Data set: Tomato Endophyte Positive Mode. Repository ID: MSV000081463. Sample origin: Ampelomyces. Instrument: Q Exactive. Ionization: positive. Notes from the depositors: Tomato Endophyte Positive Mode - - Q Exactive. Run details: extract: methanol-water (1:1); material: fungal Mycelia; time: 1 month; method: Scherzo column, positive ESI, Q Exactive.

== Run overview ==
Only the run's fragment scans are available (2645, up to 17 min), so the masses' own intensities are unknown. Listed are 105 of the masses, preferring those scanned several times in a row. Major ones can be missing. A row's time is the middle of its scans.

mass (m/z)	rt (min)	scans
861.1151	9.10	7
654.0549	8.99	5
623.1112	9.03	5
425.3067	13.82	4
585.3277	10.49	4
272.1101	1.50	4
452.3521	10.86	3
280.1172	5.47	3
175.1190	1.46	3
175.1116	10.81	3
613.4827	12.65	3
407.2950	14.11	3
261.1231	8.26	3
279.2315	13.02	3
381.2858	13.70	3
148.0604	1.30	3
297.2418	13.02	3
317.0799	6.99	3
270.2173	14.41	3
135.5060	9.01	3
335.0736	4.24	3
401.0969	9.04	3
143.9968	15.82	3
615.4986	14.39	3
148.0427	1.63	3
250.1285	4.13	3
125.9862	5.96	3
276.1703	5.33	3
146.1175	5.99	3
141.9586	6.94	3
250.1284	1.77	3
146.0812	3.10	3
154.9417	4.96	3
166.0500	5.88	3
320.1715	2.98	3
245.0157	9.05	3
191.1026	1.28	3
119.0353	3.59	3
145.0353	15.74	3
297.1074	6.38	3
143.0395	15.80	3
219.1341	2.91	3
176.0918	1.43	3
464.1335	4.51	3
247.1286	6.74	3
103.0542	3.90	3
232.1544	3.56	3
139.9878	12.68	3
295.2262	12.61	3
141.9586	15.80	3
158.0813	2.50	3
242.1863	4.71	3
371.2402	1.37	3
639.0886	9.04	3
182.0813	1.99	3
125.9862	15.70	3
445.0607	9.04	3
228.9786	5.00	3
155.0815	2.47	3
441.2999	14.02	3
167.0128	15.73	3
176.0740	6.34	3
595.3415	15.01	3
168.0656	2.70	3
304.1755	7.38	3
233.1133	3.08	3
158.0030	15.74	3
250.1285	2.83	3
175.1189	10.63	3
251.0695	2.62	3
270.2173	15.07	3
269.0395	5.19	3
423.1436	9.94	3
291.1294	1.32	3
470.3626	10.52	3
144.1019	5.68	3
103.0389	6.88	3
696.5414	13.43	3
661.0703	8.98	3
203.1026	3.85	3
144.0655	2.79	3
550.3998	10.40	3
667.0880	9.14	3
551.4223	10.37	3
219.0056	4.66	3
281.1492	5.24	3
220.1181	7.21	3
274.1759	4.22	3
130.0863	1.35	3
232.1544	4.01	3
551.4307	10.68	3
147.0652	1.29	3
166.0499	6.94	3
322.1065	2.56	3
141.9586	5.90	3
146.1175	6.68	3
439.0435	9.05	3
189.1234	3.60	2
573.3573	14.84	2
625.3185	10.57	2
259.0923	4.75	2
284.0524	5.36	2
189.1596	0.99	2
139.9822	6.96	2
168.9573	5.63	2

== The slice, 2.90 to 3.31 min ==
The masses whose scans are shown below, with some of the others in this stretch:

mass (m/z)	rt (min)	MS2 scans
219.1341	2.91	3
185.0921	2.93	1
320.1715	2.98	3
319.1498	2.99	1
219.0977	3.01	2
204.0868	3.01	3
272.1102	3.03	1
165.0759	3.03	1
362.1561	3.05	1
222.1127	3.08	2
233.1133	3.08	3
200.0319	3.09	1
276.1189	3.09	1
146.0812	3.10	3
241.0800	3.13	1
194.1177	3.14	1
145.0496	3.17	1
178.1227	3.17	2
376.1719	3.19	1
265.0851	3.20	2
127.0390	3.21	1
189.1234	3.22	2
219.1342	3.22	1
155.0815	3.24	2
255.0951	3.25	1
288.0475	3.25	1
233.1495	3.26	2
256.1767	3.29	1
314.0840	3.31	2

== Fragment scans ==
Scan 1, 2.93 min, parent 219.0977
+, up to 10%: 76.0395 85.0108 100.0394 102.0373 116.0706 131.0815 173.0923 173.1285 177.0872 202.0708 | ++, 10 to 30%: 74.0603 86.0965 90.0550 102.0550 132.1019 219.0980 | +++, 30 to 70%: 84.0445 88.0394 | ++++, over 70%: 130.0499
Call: Ion C8H15N2O5+, likely [M+H]+ of C8H14N2O5; structure open. Confidence 0.99. Likely class: Carboxylic acids and derivatives.
Possible structures for C8H14N2O5 [M+H]+ (probability): CC(=O)NC(CNC(C)C(=O)O)C(=O)O (in silico), p=8%; Alanine glutamate, CC(N)C(=O)NC(CCC(=O)O)C(=O)O, p=6%; CC(=O)NC(COC(=O)C(C)N)C(=O)O (in silico), p=4%; none of these, p=82%
Assigned peaks: 74.0603: C3H8NO+; 84.0445: C4H6NO+; 86.0965: C5H12N+; 88.0394: C3H6NO2+; 90.0550: C3H8NO2+; 100.0394: C4H6NO2+; 102.0550: C4H8NO2+; 130.0499: C5H8NO3+; 131.0815: C5H11N2O2+; 132.1019: C6H14NO2+; 173.0923: C7H13N2O3+; 177.0872: C6H13N2O4+; 219.0980: precursor

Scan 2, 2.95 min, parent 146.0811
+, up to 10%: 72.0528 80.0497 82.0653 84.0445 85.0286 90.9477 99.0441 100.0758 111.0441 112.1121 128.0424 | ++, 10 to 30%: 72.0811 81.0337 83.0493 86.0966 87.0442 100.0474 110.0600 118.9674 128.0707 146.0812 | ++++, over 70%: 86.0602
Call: Ion C6H12NO3+, likely [M+H]+ of C6H11NO3; structure open. Confidence 0.82.
Assigned peaks: 72.0811: C4H10N+; 80.0497: C5H6N+; 81.0337: C5H5O+; 82.0653: C5H8N+; 83.0493: C5H7O+; 84.0445: C4H6NO+; 85.0286: C4H5O2+; 86.0602: C4H8NO+; 87.0442: C4H7O2+; 99.0441: C5H7O2+; 100.0758: C5H10NO+; 110.0600: C6H8NO+; 111.0441: C6H7O2+; 128.0707: C6H10NO2+; 146.0812: precursor

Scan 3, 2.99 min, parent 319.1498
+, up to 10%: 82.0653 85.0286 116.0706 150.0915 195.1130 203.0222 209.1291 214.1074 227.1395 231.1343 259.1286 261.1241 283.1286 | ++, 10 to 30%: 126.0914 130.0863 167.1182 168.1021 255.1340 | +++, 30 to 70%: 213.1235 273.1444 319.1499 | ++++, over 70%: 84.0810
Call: Ion C13H23N2O7+, likely [M+H]+ of C13H22N2O7; structure open. Confidence 0.97. Likely class: Carboxylic acids and derivatives.
Possible structures for C13H22N2O7 [M+H]+ (probability): CC(=O)NC(CCCCNC(CCC(=O)O)C(=O)O)C(=O)O (in silico), p=20%; CC(=O)NCCCCC(NC(CCC(=O)O)C(=O)O)C(=O)O (in silico), p=4%; none of these, p=76%
Assigned peaks: 84.0810: C5H10N+; 126.0914: C7H12NO+; 130.0863: C6H12NO2+; 150.0915: C9H12NO+; 167.1182: C9H15N2O+; 168.1021: C9H14NO2+; 195.1130: C10H15N2O2+; 209.1291: C11H17N2O2+; 213.1235: C10H17N2O3+; 214.1074: C10H16NO4+; 255.1340: C12H19N2O4+; 259.1286: C11H19N2O5+; 273.1444: C12H21N2O5+; 319.1499: precursor

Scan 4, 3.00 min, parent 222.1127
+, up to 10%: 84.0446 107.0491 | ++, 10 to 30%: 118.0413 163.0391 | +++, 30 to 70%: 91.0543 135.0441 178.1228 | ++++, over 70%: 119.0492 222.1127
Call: The ion is C12H16NO3+. Confidence 1.00.
Assigned peaks: 91.0543: C7H7+; 107.0491: C7H7O+; 118.0413: C8H6O+•; 119.0492: C8H7O+; 135.0441: C8H7O2+; 163.0391: C9H7O3+; 178.1228: C11H16NO+; 222.1127: precursor

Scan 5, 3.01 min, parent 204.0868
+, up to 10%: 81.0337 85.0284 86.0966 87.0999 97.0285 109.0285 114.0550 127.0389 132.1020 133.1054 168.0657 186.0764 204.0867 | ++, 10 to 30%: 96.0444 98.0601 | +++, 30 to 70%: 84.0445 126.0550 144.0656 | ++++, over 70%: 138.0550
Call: The ion is C8H14NO5+. Confidence 1.00. Likely class: Organooxygen compounds.
Assigned peaks: 84.0445: C4H6NO+; 86.0966: C5H12N+; 96.0444: C5H6NO+; 97.0285: C5H5O2+; 98.0601: C5H8NO+; 109.0285: C6H5O2+; 126.0550: C6H8NO2+; 138.0550: C7H8NO2+; 144.0656: C6H10NO3+; 168.0657: C8H10NO3+; 186.0764: C8H12NO4+; 204.0867: precursor

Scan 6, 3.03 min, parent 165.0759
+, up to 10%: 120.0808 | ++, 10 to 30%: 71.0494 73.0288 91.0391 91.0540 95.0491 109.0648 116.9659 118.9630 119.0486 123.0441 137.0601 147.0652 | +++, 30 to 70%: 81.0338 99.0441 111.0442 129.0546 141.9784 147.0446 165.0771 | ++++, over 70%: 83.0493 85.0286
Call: The ion is C6H13O5+. Confidence 1.00.
Possible structures (probability): 2-deoxyglucose, O=CCC(O)C(O)C(O)CO as [M+H]+, p=10%; 2-[(1R)-1,2-dihydroxyethyl]oxolane-3,4-diol, OCC(O)C1OCC(O)C1O as [M+H]+, p=10%; Mannitol, OCC(O)C(O)C(O)C(O)CO as [M+H-H2O]+, p=9%; Arabino-2-deoxyhexose, OCC1OC(O)CC(O)C1O as [M+H]+, p=8%; 1-[3-(hydroxymethyl)oxiran-2-yl]propane-1,2,3-triol, OCC(O)C(O)C1OC1CO as [M+H]+, p=7%; none of these, p=56%
Assigned peaks: 71.0494: C4H7O+; 73.0288: C3H5O2+; 81.0338: C5H5O+; 83.0493: C5H7O+; 85.0286: C4H5O2+; 91.0391: C3H7O3+; 99.0441: C5H7O2+; 111.0442: C6H7O2+; 129.0546: C6H9O3+; 147.0652: C6H11O4+; 165.0771: precursor

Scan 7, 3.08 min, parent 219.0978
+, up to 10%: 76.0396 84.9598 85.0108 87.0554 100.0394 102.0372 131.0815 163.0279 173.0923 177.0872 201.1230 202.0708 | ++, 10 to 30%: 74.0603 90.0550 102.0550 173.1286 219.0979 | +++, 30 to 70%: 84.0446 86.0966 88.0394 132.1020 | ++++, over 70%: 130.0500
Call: Ion C8H15N2O5+, likely [M+H]+ of C8H14N2O5; structure open. Confidence 0.92. Likely class: Carboxylic acids and derivatives. This scan alone may not settle the call.
Possible structures for C8H14N2O5 [M+H]+ (probability): CC(=O)NC(CNC(C)C(=O)O)C(=O)O (in silico), p=7%; Alanine glutamate, CC(N)C(=O)NC(CCC(=O)O)C(=O)O, p=6%; CC(=O)NC(COC(=O)C(C)N)C(=O)O (in silico), p=4%; none of these, p=83%
Assigned peaks: 74.0603: C3H8NO+; 84.0446: C4H6NO+; 86.0966: C5H12N+; 88.0394: C3H6NO2+; 90.0550: C3H8NO2+; 100.0394: C4H6NO2+; 102.0550: C4H8NO2+; 130.0500: C5H8NO3+; 131.0815: C5H11N2O2+; 132.1020: C6H14NO2+; 173.0923: C7H13N2O3+; 177.0872: C6H13N2O4+; 219.0979: precursor

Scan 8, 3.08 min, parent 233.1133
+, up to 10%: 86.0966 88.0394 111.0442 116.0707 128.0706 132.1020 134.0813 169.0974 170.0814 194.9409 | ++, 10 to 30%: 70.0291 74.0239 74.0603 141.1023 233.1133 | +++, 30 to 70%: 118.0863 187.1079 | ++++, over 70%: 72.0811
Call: Ion C9H17N2O5+, likely [M+H]+ of C9H16N2O5; structure open. Confidence 0.99. Likely class: Carboxylic acids and derivatives.
Possible structures for C9H16N2O5 [M+H]+ (probability): CC(C)C(NC(=O)CC(N)C(=O)O)C(=O)O, p=15%; Aspartyl-Valine, CC(C)C(NC(=O)C(N)CC(=O)O)C(=O)O, p=6%; none of these, p=79%
Assigned peaks: 70.0291: C3H4NO+; 72.0811: C4H10N+; 74.0239: C2H4NO2+; 74.0603: C3H8NO+; 86.0966: C5H12N+; 88.0394: C3H6NO2+; 118.0863: C5H12NO2+; 132.1020: C6H14NO2+; 134.0813: C5H12NO3+; 141.1023: C7H13N2O+; 187.1079: C8H15N2O3+; 233.1133: precursor

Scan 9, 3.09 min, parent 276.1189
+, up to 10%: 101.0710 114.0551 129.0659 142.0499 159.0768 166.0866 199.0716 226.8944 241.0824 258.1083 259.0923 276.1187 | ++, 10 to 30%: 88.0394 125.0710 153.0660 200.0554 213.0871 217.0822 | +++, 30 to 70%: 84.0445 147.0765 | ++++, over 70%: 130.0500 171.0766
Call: The ion is C10H18N3O6+. Confidence 1.00. Likely class: Carboxylic acids and derivatives.
Assigned peaks: 84.0445: C4H6NO+; 88.0394: C3H6NO2+; 114.0551: C5H8NO2+; 125.0710: C6H9N2O+; 129.0659: C5H9N2O2+; 130.0500: C5H8NO3+; 142.0499: C6H8NO3+; 147.0765: C5H11N2O3+; 153.0660: C7H9N2O2+; 159.0768: C6H11N2O3+; 166.0866: C9H12NO2+; 171.0766: C7H11N2O3+; 199.0716: C8H11N2O4+; 200.0554: C8H10NO5+; 213.0871: C9H13N2O4+; 217.0822: C8H13N2O5+; 241.0824: C10H13N2O5+; 258.1083: C10H16N3O5+; 259.0923: C10H15N2O6+; 276.1187: precursor

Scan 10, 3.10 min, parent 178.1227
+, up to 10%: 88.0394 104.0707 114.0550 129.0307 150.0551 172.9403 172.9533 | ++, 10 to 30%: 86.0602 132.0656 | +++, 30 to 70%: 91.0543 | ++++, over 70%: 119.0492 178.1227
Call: The ion is C11H16NO+. Confidence 1.00.
Assigned peaks: 86.0602: C4H8NO+; 91.0543: C7H7+; 119.0492: C8H7O+; 178.1227: precursor

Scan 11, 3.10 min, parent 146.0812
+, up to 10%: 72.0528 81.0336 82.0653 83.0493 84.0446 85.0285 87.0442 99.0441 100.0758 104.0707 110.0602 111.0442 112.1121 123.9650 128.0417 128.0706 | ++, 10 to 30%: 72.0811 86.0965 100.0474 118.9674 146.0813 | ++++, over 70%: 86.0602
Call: Ion C6H12NO3+, likely [M+H]+ of C6H11NO3; structure open. Confidence 1.00.
Possible structures for C6H11NO3 [M+H]+ (probability): 4-acetamidobutanoate, CC(=O)NCCCC(=O)O, p=20%; NC1COC2C(O)COC12, p=3%; none of these, p=77%
Assigned peaks: 72.0811: C4H10N+; 81.0336: C5H5O+; 82.0653: C5H8N+; 83.0493: C5H7O+; 86.0602: C4H8NO+; 87.0442: C4H7O2+; 99.0441: C5H7O2+; 100.0758: C5H10NO+; 110.0602: C6H8NO+; 111.0442: C6H7O2+; 128.0706: C6H10NO2+; 146.0813: precursor

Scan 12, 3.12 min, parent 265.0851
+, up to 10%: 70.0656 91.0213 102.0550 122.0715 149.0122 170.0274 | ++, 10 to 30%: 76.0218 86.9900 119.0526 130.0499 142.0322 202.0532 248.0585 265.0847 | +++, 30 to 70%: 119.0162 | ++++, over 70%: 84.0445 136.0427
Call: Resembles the [M+H]+ spectrum of gamma-Glutamylcysteine (NC(CCC(=O)NC(CS)C(=O)O)C(=O)O, m/z 251.0696); the precursor differs by +CH2. Formula C9H16N2O5S, [M+H]+. Likely change: one more CH2 (methylated form or homolog). The link is tentative.
Assigned peaks: 76.0218: C2H6NS+; 84.0445: C4H6NO+; 86.9900: C3H3OS+; 102.0550: C4H8NO2+; 119.0162: C4H7O2S+; 130.0499: C5H8NO3+; 136.0427: C4H10NO2S+; 142.0322: C6H8NOS+; 170.0274: C7H8NO2S+; 202.0532: C8H12NO3S+; 248.0585: C9H14NO5S+; 265.0847: precursor

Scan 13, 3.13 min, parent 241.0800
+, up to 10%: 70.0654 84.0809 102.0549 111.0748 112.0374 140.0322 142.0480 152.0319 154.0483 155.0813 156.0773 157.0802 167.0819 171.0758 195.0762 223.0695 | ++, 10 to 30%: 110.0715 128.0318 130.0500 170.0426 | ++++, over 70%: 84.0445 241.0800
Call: Ion C8H14N2NaO5+, likely [M+Na]+ of C8H14N2O5; structure open. This ion alone may not settle the call. Confidence 0.79.
Assigned peaks: 84.0445: C4H6NO+; 102.0549: C4H8NO2+; 128.0318: C3H7NNaO3+; 130.0500: C5H8NO3+; 152.0319: C5H7NNaO3+; 154.0483: C5H9NNaO3+; 155.0813: C7H11N2O2+; 170.0426: C5H9NNaO4+; 223.0695: C8H12N2NaO4+; 241.0800: precursor

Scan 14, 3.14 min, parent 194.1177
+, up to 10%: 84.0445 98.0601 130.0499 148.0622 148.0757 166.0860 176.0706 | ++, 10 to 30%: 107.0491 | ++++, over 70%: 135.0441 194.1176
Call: The ion is C11H16NO2+. Confidence 0.99.
Assigned peaks: 84.0445: C4H6NO+; 107.0491: C7H7O+; 135.0441: C8H7O2+; 148.0757: C9H10NO+; 194.1176: precursor

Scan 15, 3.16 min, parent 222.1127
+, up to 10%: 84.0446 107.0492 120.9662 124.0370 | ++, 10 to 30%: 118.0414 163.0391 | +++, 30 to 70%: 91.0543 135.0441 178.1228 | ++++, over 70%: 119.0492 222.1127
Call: The ion is C12H16NO3+. Confidence 1.00.
Assigned peaks: 91.0543: C7H7+; 107.0492: C7H7O+; 118.0414: C8H6O+•; 119.0492: C8H7O+; 135.0441: C8H7O2+; 163.0391: C9H7O3+; 178.1228: C11H16NO+; 222.1127: precursor

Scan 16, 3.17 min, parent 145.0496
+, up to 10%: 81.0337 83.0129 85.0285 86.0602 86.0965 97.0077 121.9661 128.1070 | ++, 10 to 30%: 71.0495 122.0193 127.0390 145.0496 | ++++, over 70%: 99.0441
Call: The ion is C6H9O4+. Confidence 1.00.
Assigned peaks: 71.0495: C4H7O+; 81.0337: C5H5O+; 85.0285: C4H5O2+; 99.0441: C5H7O2+; 127.0390: C6H7O3+; 145.0496: precursor

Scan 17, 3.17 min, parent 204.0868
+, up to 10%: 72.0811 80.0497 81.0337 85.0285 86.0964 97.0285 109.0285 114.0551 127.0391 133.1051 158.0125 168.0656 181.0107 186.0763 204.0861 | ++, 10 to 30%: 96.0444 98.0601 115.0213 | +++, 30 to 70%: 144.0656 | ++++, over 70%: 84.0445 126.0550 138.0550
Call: [M+H-H2O]+ of N-acetylglucosamine (C8H15NO6); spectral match. CC(=O)NC1C(O)OC(CO)C(O)C1O Ambiguous: N-Acetyl-D-Mannosamine (CC(=O)NC(C=O)C(O)C(O)C(O)CO) fits too. Compound class: Organic oxygen compounds / Organooxygen compounds.
Assigned peaks: 80.0497: C5H6N+; 81.0337: C5H5O+; 84.0445: C4H6NO+; 85.0285: C4H5O2+; 96.0444: C5H6NO+; 97.0285: C5H5O2+; 98.0601: C5H8NO+; 109.0285: C6H5O2+; 114.0551: C5H8NO2+; 126.0550: C6H8NO2+; 127.0391: C6H7O3+; 138.0550: C7H8NO2+; 144.0656: C6H10NO3+; 168.0656: C8H10NO3+; 186.0763: C8H12NO4+; 204.0861: precursor

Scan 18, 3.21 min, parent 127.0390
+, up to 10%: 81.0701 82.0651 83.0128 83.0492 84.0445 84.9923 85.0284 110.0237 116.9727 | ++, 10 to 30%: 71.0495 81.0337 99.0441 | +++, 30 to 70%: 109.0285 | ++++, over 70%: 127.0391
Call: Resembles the [M+H]+ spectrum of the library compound (Cc1cc(O)c(C)o1, m/z 113.0597); the precursor differs by +O -H2. Formula C6H6O3, [M+H]+. Most simply CH2 oxidized to a carbonyl, position undetermined. The scaffold is a hypothesis.
Assigned peaks: 71.0495: C4H7O+; 81.0337: C5H5O+; 83.0128: C4H3O2+; 84.9923: C3HO3+; 85.0284: C4H5O2+; 99.0441: C5H7O2+; 109.0285: C6H5O2+; 127.0391: precursor

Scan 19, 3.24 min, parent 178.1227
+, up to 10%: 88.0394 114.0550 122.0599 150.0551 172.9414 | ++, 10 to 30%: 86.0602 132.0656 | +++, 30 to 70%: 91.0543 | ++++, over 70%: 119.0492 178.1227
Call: The ion is C11H16NO+. Confidence 1.00.
Assigned peaks: 86.0602: C4H8NO+; 91.0543: C7H7+; 119.0492: C8H7O+; 178.1227: precursor

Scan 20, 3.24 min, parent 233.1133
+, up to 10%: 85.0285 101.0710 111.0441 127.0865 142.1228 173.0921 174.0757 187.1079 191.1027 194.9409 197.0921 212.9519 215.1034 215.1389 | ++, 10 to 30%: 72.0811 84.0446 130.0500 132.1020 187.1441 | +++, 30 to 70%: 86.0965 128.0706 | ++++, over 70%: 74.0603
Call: Ion C9H17N2O5+, likely [M+H]+ of C9H16N2O5; structure open. Confidence 0.94.
Assigned peaks: 72.0811: C4H10N+; 74.0603: C3H8NO+; 84.0446: C4H6NO+; 86.0965: C5H12N+; 101.0710: C4H9N2O+; 111.0441: C6H7O2+; 128.0706: C6H10NO2+; 130.0500: C5H8NO3+; 132.1020: C6H14NO2+; 173.0921: C7H13N2O3+; 187.1079: C8H15N2O3+; 215.1034: C9H15N2O4+

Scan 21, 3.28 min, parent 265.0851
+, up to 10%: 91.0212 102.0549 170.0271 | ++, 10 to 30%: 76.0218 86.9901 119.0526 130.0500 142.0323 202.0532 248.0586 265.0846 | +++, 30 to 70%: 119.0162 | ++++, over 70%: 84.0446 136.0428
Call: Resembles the [M+H]+ spectrum of gamma-Glutamylcysteine (NC(CCC(=O)NC(CS)C(=O)O)C(=O)O, m/z 251.0696); the precursor differs by +CH2. So [M+H]+ of C9H16N2O5S. Likely change: one more CH2 (methylated form or homolog). The scaffold is a hypothesis.
Assigned peaks: 76.0218: C2H6NS+; 84.0446: C4H6NO+; 86.9901: C3H3OS+; 102.0549: C4H8NO2+; 119.0162: C4H7O2S+; 130.0500: C5H8NO3+; 136.0428: C4H10NO2S+; 142.0323: C6H8NOS+; 170.0271: C7H8NO2S+; 202.0532: C8H12NO3S+; 248.0586: C9H14NO5S+; 265.0846: precursor

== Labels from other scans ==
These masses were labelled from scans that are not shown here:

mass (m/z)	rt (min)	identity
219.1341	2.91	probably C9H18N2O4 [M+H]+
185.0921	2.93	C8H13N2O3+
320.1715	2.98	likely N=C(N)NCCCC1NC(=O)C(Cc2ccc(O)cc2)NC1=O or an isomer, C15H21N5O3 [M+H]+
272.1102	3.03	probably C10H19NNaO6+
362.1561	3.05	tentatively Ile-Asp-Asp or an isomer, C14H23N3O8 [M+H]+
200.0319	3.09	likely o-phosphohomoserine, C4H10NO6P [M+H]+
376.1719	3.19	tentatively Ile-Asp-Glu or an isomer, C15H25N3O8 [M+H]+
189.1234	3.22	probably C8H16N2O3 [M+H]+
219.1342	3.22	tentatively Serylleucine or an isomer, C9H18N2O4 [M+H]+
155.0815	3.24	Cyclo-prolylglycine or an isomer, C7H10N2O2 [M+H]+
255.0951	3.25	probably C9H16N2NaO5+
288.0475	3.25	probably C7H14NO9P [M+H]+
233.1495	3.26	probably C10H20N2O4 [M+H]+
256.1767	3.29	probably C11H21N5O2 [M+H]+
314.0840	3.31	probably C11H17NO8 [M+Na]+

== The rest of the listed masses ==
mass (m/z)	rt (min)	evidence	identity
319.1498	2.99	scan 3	probably C13H22N2O7 [M+H]+
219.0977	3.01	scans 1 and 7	probably C8H14N2O5 [M+H]+
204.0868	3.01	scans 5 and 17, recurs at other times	putatively N-acetylglucosamine or an isomer, C8H15NO6 [M+H-H2O]+ (perhaps background, or a peak's tail)
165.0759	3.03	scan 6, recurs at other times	C6H13O5+ (perhaps background, or a peak's tail)
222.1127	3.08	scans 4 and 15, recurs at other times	C12H16NO3+ (perhaps background, or a peak's tail)
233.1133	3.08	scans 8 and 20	probably C9H16N2O5 [M+H]+
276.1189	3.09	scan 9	C10H18N3O6+
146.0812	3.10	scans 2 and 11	probably C6H11NO3 [M+H]+
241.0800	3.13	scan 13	probably C8H14N2O5 [M+Na]+
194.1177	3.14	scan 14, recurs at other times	C11H16NO2+ (perhaps background, or a peak's tail)
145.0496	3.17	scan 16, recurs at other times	C6H9O4+ (perhaps background, or a peak's tail)
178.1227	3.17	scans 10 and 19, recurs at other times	C11H16NO+ (perhaps background, or a peak's tail)
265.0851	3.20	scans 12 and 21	probably C9H16N2O5S [M+H]+
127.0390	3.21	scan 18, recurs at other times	probably C6H6O3 [M+H]+ (perhaps background, or a peak's tail)